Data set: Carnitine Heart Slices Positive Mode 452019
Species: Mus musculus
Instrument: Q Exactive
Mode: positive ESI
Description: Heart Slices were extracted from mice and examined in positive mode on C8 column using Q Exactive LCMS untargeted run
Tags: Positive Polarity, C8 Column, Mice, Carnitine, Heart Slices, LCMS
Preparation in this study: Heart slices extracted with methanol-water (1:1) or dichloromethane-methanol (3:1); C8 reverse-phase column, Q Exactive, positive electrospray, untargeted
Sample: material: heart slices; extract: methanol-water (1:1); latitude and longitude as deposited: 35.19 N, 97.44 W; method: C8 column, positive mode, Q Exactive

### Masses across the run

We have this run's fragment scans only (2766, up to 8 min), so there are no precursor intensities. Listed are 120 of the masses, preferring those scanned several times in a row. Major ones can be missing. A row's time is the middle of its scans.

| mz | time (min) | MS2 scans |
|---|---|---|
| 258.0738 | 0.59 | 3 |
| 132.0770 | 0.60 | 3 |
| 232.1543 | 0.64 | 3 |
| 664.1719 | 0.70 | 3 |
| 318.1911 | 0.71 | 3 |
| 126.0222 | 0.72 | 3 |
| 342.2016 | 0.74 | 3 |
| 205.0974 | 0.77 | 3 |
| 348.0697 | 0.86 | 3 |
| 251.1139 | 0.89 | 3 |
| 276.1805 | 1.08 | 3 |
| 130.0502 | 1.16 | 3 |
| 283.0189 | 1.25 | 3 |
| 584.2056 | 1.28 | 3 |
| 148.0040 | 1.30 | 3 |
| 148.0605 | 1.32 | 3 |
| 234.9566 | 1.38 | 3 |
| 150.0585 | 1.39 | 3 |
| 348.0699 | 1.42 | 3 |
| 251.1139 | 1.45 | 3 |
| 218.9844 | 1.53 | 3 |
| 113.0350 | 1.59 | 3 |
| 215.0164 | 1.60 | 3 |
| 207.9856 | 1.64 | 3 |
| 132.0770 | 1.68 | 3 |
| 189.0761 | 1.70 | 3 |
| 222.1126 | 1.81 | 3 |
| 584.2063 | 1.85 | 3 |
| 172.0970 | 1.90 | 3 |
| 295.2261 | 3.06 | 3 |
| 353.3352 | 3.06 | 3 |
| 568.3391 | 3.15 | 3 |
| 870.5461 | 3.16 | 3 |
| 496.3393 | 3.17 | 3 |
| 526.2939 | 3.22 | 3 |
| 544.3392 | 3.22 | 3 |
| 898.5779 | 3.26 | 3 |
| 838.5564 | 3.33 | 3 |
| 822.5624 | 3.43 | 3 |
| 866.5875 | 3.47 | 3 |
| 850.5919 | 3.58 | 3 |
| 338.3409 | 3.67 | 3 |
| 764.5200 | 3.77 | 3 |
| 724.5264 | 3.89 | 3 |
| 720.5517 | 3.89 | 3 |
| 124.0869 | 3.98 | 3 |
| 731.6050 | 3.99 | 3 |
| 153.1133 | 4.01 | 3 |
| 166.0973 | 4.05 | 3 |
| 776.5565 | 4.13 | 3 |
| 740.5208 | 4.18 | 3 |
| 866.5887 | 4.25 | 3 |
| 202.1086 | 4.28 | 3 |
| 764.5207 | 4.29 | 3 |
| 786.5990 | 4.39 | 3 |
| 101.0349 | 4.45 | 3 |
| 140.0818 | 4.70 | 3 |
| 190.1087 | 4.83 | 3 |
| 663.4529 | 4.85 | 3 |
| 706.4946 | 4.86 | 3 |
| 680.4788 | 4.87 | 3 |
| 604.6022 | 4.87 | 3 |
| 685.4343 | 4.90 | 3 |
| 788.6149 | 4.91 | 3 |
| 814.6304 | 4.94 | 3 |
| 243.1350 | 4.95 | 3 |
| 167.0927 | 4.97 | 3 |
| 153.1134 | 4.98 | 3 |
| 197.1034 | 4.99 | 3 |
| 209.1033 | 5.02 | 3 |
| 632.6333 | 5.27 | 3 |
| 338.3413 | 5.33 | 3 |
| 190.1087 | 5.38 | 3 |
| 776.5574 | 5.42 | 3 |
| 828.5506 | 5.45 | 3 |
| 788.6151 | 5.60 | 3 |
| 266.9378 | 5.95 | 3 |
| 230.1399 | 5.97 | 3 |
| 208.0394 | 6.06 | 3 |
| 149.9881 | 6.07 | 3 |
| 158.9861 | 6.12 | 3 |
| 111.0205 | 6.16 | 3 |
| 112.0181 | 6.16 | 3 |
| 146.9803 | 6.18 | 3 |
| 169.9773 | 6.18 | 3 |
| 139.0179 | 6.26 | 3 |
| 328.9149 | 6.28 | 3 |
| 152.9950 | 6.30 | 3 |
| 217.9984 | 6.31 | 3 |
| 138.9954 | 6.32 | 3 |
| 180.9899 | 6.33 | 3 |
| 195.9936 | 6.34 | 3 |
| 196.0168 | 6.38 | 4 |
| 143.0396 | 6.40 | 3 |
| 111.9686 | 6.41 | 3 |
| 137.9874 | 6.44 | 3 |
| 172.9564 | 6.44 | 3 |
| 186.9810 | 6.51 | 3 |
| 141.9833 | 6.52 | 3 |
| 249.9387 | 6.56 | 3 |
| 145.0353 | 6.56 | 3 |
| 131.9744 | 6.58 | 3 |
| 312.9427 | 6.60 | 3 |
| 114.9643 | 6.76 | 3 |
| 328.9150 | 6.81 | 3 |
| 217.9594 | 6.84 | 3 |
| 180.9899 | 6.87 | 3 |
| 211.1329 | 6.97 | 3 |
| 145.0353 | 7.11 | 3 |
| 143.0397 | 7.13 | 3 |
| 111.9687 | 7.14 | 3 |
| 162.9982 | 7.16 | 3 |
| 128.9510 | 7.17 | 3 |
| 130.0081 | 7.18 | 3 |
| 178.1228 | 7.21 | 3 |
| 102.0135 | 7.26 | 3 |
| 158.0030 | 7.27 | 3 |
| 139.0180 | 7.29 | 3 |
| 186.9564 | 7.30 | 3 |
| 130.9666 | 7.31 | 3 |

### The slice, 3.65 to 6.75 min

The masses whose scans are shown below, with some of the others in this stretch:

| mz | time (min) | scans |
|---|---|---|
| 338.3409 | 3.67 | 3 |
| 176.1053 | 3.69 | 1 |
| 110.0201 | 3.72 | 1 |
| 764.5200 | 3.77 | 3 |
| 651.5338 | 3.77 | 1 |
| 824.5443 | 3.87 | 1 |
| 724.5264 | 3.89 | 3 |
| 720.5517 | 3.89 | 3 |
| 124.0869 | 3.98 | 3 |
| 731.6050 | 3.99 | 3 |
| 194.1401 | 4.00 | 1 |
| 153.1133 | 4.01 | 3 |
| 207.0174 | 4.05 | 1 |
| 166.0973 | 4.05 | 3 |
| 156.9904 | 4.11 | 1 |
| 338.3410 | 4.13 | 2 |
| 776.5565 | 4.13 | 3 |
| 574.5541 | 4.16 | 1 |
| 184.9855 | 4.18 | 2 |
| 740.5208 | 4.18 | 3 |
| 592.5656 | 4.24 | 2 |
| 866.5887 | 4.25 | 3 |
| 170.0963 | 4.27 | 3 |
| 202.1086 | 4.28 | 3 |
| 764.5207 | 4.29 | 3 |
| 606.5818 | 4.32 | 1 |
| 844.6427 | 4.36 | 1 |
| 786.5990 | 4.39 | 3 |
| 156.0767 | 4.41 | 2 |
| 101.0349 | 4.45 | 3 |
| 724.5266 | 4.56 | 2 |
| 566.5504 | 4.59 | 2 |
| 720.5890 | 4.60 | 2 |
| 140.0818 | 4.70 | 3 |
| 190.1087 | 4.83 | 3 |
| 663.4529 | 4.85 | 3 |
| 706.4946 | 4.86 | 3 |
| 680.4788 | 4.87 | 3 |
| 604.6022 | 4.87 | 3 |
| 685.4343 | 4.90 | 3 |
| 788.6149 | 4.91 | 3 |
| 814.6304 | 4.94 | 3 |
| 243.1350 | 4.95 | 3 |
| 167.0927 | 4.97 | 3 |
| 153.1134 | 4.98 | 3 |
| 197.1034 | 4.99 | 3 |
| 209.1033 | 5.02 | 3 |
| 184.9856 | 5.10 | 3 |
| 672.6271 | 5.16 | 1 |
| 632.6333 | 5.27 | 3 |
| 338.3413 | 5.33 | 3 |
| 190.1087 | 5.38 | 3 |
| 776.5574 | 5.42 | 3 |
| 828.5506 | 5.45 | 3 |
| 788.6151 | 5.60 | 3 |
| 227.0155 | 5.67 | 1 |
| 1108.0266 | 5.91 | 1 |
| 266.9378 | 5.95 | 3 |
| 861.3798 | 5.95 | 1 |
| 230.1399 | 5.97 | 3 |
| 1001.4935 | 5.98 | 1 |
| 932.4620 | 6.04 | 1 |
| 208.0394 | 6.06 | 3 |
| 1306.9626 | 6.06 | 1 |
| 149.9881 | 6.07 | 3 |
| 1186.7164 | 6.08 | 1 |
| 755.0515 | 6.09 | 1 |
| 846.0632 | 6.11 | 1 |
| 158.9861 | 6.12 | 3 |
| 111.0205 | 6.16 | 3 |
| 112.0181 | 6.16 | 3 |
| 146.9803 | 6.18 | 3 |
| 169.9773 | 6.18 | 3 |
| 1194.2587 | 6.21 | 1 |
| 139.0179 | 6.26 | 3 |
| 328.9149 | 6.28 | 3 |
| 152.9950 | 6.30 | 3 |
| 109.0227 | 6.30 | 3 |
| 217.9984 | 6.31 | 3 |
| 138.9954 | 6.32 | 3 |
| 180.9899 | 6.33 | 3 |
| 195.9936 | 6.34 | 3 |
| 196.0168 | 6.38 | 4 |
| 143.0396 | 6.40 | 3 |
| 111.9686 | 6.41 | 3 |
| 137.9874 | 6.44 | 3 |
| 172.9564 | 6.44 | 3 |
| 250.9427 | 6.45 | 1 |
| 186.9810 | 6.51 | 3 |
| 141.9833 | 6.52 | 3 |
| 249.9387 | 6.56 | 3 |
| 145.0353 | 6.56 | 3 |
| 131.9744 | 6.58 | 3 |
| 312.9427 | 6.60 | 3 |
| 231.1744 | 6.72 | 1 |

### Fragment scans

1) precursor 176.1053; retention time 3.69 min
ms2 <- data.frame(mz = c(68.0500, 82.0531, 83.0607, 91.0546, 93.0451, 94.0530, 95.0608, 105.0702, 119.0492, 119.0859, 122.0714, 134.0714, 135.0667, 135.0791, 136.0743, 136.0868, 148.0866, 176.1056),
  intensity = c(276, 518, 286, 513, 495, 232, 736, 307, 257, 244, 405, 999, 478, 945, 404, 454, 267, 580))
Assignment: Fragments with one fitting formula: 136.0868 C7H10N3+, 134.0714 C7H8N3+, 122.0714 C6H8N3+, 83.0607 C4H7N2+, 68.0500 C4H6N+.

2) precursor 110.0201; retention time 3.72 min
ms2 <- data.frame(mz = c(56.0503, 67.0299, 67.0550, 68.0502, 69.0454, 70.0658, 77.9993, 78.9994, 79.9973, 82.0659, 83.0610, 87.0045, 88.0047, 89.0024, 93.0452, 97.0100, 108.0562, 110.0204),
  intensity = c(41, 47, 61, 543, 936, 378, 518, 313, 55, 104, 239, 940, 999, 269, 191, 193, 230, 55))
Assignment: Reads as inorganic or metal-containing ion. This scan alone may not settle the call. (p = 0.89)

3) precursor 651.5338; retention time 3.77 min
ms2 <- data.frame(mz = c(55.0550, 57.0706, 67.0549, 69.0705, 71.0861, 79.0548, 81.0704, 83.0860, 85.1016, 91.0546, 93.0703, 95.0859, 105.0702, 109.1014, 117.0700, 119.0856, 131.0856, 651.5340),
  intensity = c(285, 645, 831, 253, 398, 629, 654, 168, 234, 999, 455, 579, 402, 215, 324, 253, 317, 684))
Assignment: Best ion formula, uncertain: C43H71O4+.

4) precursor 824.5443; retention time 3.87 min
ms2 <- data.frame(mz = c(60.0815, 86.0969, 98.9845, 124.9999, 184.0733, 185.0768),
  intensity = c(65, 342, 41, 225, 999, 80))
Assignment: Best ion formula, uncertain: C45H79NO10P+.

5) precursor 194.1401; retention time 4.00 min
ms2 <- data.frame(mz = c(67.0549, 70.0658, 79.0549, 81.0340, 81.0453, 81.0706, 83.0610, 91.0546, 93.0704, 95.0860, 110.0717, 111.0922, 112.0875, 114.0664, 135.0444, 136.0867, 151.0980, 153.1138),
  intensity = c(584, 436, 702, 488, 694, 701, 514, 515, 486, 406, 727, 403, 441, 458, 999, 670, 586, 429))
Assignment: Best ion formula, uncertain: C9H16N5+. (p = 0.66)

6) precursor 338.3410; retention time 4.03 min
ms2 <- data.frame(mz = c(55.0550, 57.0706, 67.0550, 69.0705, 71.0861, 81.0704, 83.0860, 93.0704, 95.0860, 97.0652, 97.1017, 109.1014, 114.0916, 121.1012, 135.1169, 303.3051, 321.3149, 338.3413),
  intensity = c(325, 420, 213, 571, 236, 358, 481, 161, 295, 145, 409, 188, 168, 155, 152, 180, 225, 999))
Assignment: Mass differences fit NH3 to 321.3149, H2O + NH3 to 303.3051. Ion C22H44NO+, likely [M+H]+ of C22H43NO; structure open. (p = 0.92)

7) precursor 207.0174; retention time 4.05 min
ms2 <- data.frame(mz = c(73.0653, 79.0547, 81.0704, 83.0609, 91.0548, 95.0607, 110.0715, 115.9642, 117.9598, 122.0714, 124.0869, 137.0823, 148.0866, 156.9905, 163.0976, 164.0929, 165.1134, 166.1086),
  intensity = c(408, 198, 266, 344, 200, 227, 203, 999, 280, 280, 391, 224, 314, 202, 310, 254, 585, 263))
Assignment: Fragments with one fitting formula: 95.0607 C5H7N2+, 83.0609 C4H7N2+.

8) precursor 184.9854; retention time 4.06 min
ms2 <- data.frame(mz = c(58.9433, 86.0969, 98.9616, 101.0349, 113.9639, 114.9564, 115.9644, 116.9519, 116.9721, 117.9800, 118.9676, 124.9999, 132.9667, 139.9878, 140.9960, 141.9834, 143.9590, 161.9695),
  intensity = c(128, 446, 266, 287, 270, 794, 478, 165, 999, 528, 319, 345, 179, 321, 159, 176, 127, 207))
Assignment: Reads as inorganic or metal-containing ion. (p = 0.80)

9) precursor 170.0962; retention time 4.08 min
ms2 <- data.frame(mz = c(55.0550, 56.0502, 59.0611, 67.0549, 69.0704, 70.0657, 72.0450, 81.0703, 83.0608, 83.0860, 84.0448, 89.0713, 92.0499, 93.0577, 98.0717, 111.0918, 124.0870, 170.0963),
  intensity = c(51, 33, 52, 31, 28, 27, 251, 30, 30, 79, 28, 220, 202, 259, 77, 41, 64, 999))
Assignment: Mass differences fit C6H6 to 92.0499. Ion formula C12H12N+; adduct and structure open.

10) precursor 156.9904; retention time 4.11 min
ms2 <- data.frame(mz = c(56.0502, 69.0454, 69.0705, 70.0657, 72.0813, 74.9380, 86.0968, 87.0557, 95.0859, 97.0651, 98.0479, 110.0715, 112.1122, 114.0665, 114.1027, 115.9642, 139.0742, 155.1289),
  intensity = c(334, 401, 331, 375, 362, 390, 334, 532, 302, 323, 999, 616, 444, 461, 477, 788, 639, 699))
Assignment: Not annotated.

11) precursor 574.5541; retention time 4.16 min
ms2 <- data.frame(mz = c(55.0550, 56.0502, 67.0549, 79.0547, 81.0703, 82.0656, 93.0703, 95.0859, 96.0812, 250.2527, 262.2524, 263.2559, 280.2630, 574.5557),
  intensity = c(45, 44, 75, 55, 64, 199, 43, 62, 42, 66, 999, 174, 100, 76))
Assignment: Probably Cer 38:2;O2, C38H73NO3, as [M+H-H2O]+. (p = 0.73)

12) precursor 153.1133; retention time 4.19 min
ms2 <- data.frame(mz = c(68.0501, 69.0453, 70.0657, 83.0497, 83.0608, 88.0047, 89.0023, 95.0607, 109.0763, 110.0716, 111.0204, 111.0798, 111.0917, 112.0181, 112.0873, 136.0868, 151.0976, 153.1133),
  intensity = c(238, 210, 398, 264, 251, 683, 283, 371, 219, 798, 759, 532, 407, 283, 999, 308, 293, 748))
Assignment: Mass differences fit NH3 to 136.0868. Best ion formula, uncertain: C7H13N4+. (p = 0.83)

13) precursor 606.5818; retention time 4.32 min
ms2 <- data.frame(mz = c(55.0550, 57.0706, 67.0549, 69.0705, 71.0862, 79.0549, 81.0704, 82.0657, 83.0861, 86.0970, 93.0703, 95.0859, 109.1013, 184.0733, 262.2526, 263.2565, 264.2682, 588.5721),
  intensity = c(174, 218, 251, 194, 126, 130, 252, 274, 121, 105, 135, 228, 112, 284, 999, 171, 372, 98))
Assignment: Lipid: Cer 39:2;O2 (C39H75NO3, [M+H]+).

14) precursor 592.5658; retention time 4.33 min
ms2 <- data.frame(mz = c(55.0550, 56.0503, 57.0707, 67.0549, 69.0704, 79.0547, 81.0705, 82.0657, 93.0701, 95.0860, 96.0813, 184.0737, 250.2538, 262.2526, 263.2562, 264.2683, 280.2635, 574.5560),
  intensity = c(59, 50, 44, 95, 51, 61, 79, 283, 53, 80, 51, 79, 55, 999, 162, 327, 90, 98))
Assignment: Comes out with scan 11, and the two masses fit one molecule, C38H73NO3, as [M+H-H2O]+ there and [M+H]+ here. ceramide; Cer 38:2;O2; C38H73NO3; [M+H]+.

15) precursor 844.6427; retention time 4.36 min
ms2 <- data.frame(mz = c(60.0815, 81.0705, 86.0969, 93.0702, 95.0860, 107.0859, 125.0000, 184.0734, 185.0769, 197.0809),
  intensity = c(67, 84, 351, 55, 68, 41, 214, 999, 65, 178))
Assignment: Fragments with one fitting formula: 95.0860 C7H11+, 93.0702 C7H9+, 86.0969 C5H12N+, 81.0705 C6H9+, 60.0815 C3H10N+.

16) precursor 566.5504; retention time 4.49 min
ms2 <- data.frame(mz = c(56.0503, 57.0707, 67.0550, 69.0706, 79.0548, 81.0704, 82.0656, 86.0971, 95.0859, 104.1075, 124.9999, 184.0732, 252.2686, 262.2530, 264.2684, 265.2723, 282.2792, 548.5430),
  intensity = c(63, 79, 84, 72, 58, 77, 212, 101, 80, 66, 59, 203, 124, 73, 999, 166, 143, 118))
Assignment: The fragments point to ceramide: Cer 18:1;O2/18:0, C36H71NO3, [M+H]+.

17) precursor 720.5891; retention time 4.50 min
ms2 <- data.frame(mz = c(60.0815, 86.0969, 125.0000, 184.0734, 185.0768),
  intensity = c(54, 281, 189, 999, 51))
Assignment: Lipid: PC O-32:0 (C40H82NO7P, [M+H]+).

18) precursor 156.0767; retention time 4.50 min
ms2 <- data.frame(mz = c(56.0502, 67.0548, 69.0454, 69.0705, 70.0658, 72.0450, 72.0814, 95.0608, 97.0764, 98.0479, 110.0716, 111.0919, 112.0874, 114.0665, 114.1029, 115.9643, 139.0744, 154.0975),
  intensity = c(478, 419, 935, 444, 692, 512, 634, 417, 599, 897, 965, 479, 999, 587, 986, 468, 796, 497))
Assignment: Ion formula C6H10N3O2+; adduct and structure open. (p = 0.94)

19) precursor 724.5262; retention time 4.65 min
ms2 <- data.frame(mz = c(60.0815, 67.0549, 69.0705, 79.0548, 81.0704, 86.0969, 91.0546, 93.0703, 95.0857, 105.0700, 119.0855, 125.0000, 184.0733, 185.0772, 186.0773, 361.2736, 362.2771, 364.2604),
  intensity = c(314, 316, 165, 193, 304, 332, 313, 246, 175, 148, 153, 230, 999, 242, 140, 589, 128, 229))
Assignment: Best ion formula, uncertain: C41H75NO7P+.

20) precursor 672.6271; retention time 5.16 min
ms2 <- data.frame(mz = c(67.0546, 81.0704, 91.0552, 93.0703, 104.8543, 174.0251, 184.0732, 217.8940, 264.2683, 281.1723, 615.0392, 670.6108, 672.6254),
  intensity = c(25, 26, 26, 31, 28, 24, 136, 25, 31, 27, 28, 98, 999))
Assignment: Fragments with one fitting formula: 93.0703 C7H9+, 91.0552 C7H7+, 81.0704 C6H9+, 67.0546 C5H7+. Often a marker: 91.0552 (benzyl or tropylium); isomers are possible.

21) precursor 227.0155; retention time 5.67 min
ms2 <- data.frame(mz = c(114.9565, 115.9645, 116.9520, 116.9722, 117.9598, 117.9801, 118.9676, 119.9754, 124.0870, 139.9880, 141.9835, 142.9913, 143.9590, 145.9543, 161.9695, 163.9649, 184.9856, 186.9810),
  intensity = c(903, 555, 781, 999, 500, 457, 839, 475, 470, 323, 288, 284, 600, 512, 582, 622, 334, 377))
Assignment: Reads as inorganic or metal-containing ion. (p = 0.80)

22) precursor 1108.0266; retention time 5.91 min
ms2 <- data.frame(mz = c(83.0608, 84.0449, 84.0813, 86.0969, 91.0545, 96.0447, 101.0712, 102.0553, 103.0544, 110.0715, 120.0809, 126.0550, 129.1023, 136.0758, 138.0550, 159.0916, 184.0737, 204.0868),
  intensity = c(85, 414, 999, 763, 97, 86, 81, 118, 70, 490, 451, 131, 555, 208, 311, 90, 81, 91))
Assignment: Fragments with one fitting formula: 120.0809 C8H10N+, 110.0715 C5H8N3+, 86.0969 C5H12N+, 84.0813 C5H10N+, 84.0449 C4H6NO+. Often a marker: 120.0809 (phenylalanine immonium), 110.0715 (histidine immonium), 84.0813 (lysine or pipecolate immonium); isomers are possible.

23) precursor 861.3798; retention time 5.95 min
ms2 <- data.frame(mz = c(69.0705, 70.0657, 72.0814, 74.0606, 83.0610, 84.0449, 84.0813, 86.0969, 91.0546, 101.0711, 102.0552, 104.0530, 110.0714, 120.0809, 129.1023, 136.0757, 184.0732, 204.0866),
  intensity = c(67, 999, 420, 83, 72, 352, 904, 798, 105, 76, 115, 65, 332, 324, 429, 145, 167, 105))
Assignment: Fragments with one fitting formula: 86.0969 C5H12N+, 84.0813 C5H10N+, 84.0449 C4H6NO+, 72.0814 C4H10N+, 70.0657 C4H8N+. Often a marker: 84.0813 (lysine or pipecolate immonium), 84.0449 (glutamate or glutamine fragment), 70.0657 (proline immonium); isomers are possible.

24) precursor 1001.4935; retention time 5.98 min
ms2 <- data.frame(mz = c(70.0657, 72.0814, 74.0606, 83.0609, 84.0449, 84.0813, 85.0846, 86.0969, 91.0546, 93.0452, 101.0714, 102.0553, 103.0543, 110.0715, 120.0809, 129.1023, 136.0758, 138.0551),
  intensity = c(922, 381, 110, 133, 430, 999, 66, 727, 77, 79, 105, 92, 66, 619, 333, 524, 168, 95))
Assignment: Fragments with one fitting formula: 110.0715 C5H8N3+, 86.0969 C5H12N+, 84.0813 C5H10N+, 84.0449 C4H6NO+, 70.0657 C4H8N+. Often a marker: 110.0715 (histidine immonium), 84.0813 (lysine or pipecolate immonium), 84.0449 (glutamate or glutamine fragment); isomers are possible.

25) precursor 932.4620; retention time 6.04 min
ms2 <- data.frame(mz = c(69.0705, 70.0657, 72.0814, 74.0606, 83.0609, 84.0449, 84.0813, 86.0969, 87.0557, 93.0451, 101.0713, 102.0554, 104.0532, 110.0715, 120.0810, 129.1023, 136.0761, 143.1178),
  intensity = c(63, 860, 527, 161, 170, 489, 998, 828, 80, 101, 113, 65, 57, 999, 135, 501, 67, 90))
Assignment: Fragments with one fitting formula: 110.0715 C5H8N3+, 86.0969 C5H12N+, 84.0813 C5H10N+, 72.0814 C4H10N+, 70.0657 C4H8N+. Often a marker: 110.0715 (histidine immonium), 86.0969 (leucine or isoleucine immonium), 84.0813 (lysine or pipecolate immonium); isomers are possible.

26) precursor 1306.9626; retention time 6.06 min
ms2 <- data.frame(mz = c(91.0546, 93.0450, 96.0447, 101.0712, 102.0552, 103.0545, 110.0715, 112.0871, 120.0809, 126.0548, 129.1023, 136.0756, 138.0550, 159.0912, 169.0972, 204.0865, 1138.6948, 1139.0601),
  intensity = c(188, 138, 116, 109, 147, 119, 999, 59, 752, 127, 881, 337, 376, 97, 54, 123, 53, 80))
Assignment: Fragments with one fitting formula: 120.0809 C8H10N+, 110.0715 C5H8N3+, 102.0552 C4H8NO2+, 93.0450 C5H5N2+, 91.0546 C7H7+. Often a marker: 120.0809 (phenylalanine immonium), 110.0715 (histidine immonium), 91.0546 (benzyl or tropylium); isomers are possible.

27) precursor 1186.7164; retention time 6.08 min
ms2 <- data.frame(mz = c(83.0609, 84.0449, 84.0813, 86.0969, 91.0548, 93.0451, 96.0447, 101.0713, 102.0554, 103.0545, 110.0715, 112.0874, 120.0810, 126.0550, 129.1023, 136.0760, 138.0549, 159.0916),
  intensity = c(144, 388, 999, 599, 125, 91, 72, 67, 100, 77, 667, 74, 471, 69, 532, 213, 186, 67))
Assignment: Fragments with one fitting formula: 120.0810 C8H10N+, 110.0715 C5H8N3+, 86.0969 C5H12N+, 84.0813 C5H10N+, 84.0449 C4H6NO+. Often a marker: 120.0810 (phenylalanine immonium), 110.0715 (histidine immonium), 84.0813 (lysine or pipecolate immonium); isomers are possible.

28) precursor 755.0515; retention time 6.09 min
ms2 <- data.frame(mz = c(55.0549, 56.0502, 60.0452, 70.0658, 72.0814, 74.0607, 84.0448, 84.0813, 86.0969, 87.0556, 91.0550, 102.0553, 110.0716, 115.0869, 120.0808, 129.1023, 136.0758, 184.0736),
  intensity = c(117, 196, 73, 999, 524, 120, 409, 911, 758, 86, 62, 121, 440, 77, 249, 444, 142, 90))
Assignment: Fragments with one fitting formula: 110.0716 C5H8N3+, 86.0969 C5H12N+, 84.0813 C5H10N+, 72.0814 C4H10N+, 70.0658 C4H8N+. Often a marker: 110.0716 (histidine immonium), 84.0813 (lysine or pipecolate immonium), 70.0658 (proline immonium); isomers are possible.

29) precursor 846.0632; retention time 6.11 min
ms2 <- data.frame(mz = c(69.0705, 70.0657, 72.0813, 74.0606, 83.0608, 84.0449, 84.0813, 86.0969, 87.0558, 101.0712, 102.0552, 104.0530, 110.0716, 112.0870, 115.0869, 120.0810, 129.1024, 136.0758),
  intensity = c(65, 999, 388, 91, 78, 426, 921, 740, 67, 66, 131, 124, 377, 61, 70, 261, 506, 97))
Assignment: Fragments with one fitting formula: 86.0969 C5H12N+, 84.0813 C5H10N+, 84.0449 C4H6NO+, 72.0813 C4H10N+, 70.0657 C4H8N+. Often a marker: 84.0813 (lysine or pipecolate immonium), 84.0449 (glutamate or glutamine fragment), 70.0657 (proline immonium); isomers are possible.

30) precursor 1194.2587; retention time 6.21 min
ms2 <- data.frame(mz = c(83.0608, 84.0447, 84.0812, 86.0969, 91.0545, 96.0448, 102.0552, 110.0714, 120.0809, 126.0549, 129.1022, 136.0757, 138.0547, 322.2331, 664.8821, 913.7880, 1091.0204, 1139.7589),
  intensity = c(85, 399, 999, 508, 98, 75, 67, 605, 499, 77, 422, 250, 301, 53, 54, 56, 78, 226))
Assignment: Fragments with one fitting formula: 120.0809 C8H10N+, 110.0714 C5H8N3+, 86.0969 C5H12N+, 84.0812 C5H10N+, 84.0447 C4H6NO+. Often a marker: 120.0809 (phenylalanine immonium), 110.0714 (histidine immonium), 86.0969 (leucine or isoleucine immonium); isomers are possible.

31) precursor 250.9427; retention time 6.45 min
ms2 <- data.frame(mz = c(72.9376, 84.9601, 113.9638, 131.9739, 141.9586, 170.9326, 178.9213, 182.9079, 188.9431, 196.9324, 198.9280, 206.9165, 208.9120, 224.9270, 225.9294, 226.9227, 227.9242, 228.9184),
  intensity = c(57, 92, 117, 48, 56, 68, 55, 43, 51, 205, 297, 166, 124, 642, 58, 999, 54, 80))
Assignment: Reads as inorganic or metal-containing ion. (p = 0.80)

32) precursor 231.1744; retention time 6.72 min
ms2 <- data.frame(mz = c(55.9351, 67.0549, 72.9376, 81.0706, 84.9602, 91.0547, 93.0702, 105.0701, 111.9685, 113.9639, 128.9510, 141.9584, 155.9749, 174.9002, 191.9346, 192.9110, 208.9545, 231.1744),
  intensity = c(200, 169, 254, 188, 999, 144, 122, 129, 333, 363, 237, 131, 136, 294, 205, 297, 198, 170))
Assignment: Best ion formula, uncertain: C16H23O+. The call may need more than this one scan. Some main peaks are unassigned, so the spectrum may be mixed.

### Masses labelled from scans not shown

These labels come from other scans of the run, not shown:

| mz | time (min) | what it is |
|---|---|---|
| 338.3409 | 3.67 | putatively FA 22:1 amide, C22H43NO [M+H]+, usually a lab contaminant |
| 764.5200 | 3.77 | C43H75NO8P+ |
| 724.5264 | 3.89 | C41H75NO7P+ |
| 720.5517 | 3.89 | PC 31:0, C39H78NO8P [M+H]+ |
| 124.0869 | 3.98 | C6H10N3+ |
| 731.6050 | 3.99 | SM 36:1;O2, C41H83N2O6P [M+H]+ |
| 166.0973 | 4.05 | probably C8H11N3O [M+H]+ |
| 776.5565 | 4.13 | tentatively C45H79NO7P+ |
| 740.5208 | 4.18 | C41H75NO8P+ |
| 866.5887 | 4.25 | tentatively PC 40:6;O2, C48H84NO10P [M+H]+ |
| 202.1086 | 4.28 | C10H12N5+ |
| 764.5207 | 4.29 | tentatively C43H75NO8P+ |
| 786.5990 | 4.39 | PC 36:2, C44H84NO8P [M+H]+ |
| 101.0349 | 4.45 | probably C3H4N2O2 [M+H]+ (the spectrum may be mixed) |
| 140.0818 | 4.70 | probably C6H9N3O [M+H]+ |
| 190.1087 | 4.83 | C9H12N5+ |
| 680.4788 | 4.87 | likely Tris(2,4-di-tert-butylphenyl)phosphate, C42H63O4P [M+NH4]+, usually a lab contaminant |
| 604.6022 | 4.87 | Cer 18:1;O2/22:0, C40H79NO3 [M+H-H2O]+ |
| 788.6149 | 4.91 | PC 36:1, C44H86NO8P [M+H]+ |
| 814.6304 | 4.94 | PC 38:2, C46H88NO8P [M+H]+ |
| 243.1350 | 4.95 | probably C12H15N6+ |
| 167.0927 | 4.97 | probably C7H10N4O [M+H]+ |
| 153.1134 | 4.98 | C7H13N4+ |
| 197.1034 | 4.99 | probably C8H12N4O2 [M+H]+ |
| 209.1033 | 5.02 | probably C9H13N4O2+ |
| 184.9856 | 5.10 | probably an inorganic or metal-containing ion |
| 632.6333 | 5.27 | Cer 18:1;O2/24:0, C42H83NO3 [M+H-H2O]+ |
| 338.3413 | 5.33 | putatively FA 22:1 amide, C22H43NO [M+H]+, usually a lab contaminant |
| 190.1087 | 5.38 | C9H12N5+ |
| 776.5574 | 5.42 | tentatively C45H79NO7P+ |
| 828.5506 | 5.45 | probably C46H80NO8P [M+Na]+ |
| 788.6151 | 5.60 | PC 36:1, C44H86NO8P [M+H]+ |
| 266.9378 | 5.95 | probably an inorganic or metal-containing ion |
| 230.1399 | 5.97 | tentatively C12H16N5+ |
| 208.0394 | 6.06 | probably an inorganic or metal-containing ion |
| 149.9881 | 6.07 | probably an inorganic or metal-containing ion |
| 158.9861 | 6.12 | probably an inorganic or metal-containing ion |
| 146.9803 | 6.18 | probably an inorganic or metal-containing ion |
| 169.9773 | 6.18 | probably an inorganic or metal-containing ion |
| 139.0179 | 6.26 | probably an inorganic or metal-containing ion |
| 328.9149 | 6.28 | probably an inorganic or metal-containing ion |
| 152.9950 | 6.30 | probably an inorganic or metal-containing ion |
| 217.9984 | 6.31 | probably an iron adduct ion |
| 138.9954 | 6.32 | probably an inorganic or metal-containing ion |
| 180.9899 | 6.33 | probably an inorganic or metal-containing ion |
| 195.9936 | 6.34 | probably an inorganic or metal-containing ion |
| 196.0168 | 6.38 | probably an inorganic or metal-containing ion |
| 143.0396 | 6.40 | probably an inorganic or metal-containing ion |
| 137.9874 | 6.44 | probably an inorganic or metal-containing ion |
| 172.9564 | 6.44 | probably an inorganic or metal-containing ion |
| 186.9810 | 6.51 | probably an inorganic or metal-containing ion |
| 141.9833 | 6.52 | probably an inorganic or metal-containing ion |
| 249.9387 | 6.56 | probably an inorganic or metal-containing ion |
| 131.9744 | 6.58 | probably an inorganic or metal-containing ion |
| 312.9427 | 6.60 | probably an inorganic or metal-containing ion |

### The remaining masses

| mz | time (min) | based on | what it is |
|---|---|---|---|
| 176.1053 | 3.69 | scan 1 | not assigned |
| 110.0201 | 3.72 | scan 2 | probably an inorganic or metal-containing ion |
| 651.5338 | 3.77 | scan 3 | tentatively C43H71O4+ |
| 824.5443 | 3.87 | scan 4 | tentatively C45H79NO10P+ |
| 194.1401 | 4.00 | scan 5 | tentatively C9H16N5+ |
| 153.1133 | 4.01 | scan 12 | tentatively C7H13N4+ |
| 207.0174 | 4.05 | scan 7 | not assigned |
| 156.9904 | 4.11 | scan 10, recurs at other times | not assigned (perhaps background, or a peak's tail) |
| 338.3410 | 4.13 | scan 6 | probably C22H43NO [M+H]+ |
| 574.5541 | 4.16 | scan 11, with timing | probably [M+H-H2O]+ of the molecule that gives 592.5656 (Cer 38:2;O2) |
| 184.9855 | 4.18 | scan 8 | probably an inorganic or metal-containing ion |
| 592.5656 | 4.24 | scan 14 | Cer 38:2;O2, C38H73NO3 [M+H]+ |
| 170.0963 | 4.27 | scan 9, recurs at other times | probably C12H12N+ (perhaps background, or a peak's tail) |
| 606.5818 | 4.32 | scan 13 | Cer 39:2;O2, C39H75NO3 [M+H]+ |
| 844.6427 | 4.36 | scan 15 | not assigned |
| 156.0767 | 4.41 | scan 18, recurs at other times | C6H10N3O2+ (perhaps background, or a peak's tail) |
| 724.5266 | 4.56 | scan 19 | tentatively C41H75NO7P+ |
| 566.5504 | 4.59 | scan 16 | Cer 18:1;O2/18:0, C36H71NO3 [M+H]+ |
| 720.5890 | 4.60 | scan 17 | PC O-32:0, C40H82NO7P [M+H]+ |
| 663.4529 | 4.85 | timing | probably [M+H]+ of the molecule that gives 680.4788 (likely Tris(2,4-di-tert-butylphenyl)phosphate), usually a lab contaminant |
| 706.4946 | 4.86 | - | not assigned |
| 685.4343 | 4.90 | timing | probably [M+Na]+ of the molecule that gives 680.4788 (likely Tris(2,4-di-tert-butylphenyl)phosphate), usually a lab contaminant |
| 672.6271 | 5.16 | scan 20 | not assigned |
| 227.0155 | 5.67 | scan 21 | probably an inorganic or metal-containing ion |
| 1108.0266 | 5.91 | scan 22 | not assigned |
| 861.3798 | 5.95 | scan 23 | not assigned |
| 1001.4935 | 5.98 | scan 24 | not assigned |
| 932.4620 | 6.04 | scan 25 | not assigned |
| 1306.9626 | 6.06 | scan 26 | not assigned |
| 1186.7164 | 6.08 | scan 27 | not assigned |
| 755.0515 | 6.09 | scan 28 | not assigned |
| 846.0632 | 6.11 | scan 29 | not assigned |
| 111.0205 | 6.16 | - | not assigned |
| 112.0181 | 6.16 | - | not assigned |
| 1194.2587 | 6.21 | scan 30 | not assigned |
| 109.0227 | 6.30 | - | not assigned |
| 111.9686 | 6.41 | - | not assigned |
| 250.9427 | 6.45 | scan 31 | probably an inorganic or metal-containing ion |
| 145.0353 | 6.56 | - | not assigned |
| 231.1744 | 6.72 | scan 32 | tentatively C16H23O+ (the spectrum may be mixed) |

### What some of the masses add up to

- At 4.24 min, 2 masses probably come from one molecule, Cer 38:2;O2 (C38H73NO3): 592.5656 [M+H]+ and 574.5541 [M+H-H2O]+.
- At 4.87 min, 3 masses probably come from one molecule, likely Tris(2,4-di-tert-butylphenyl)phosphate (C42H63O4P), usually a lab contaminant: 680.4788 [M+NH4]+, 663.4529 [M+H]+ and 685.4343 [M+Na]+.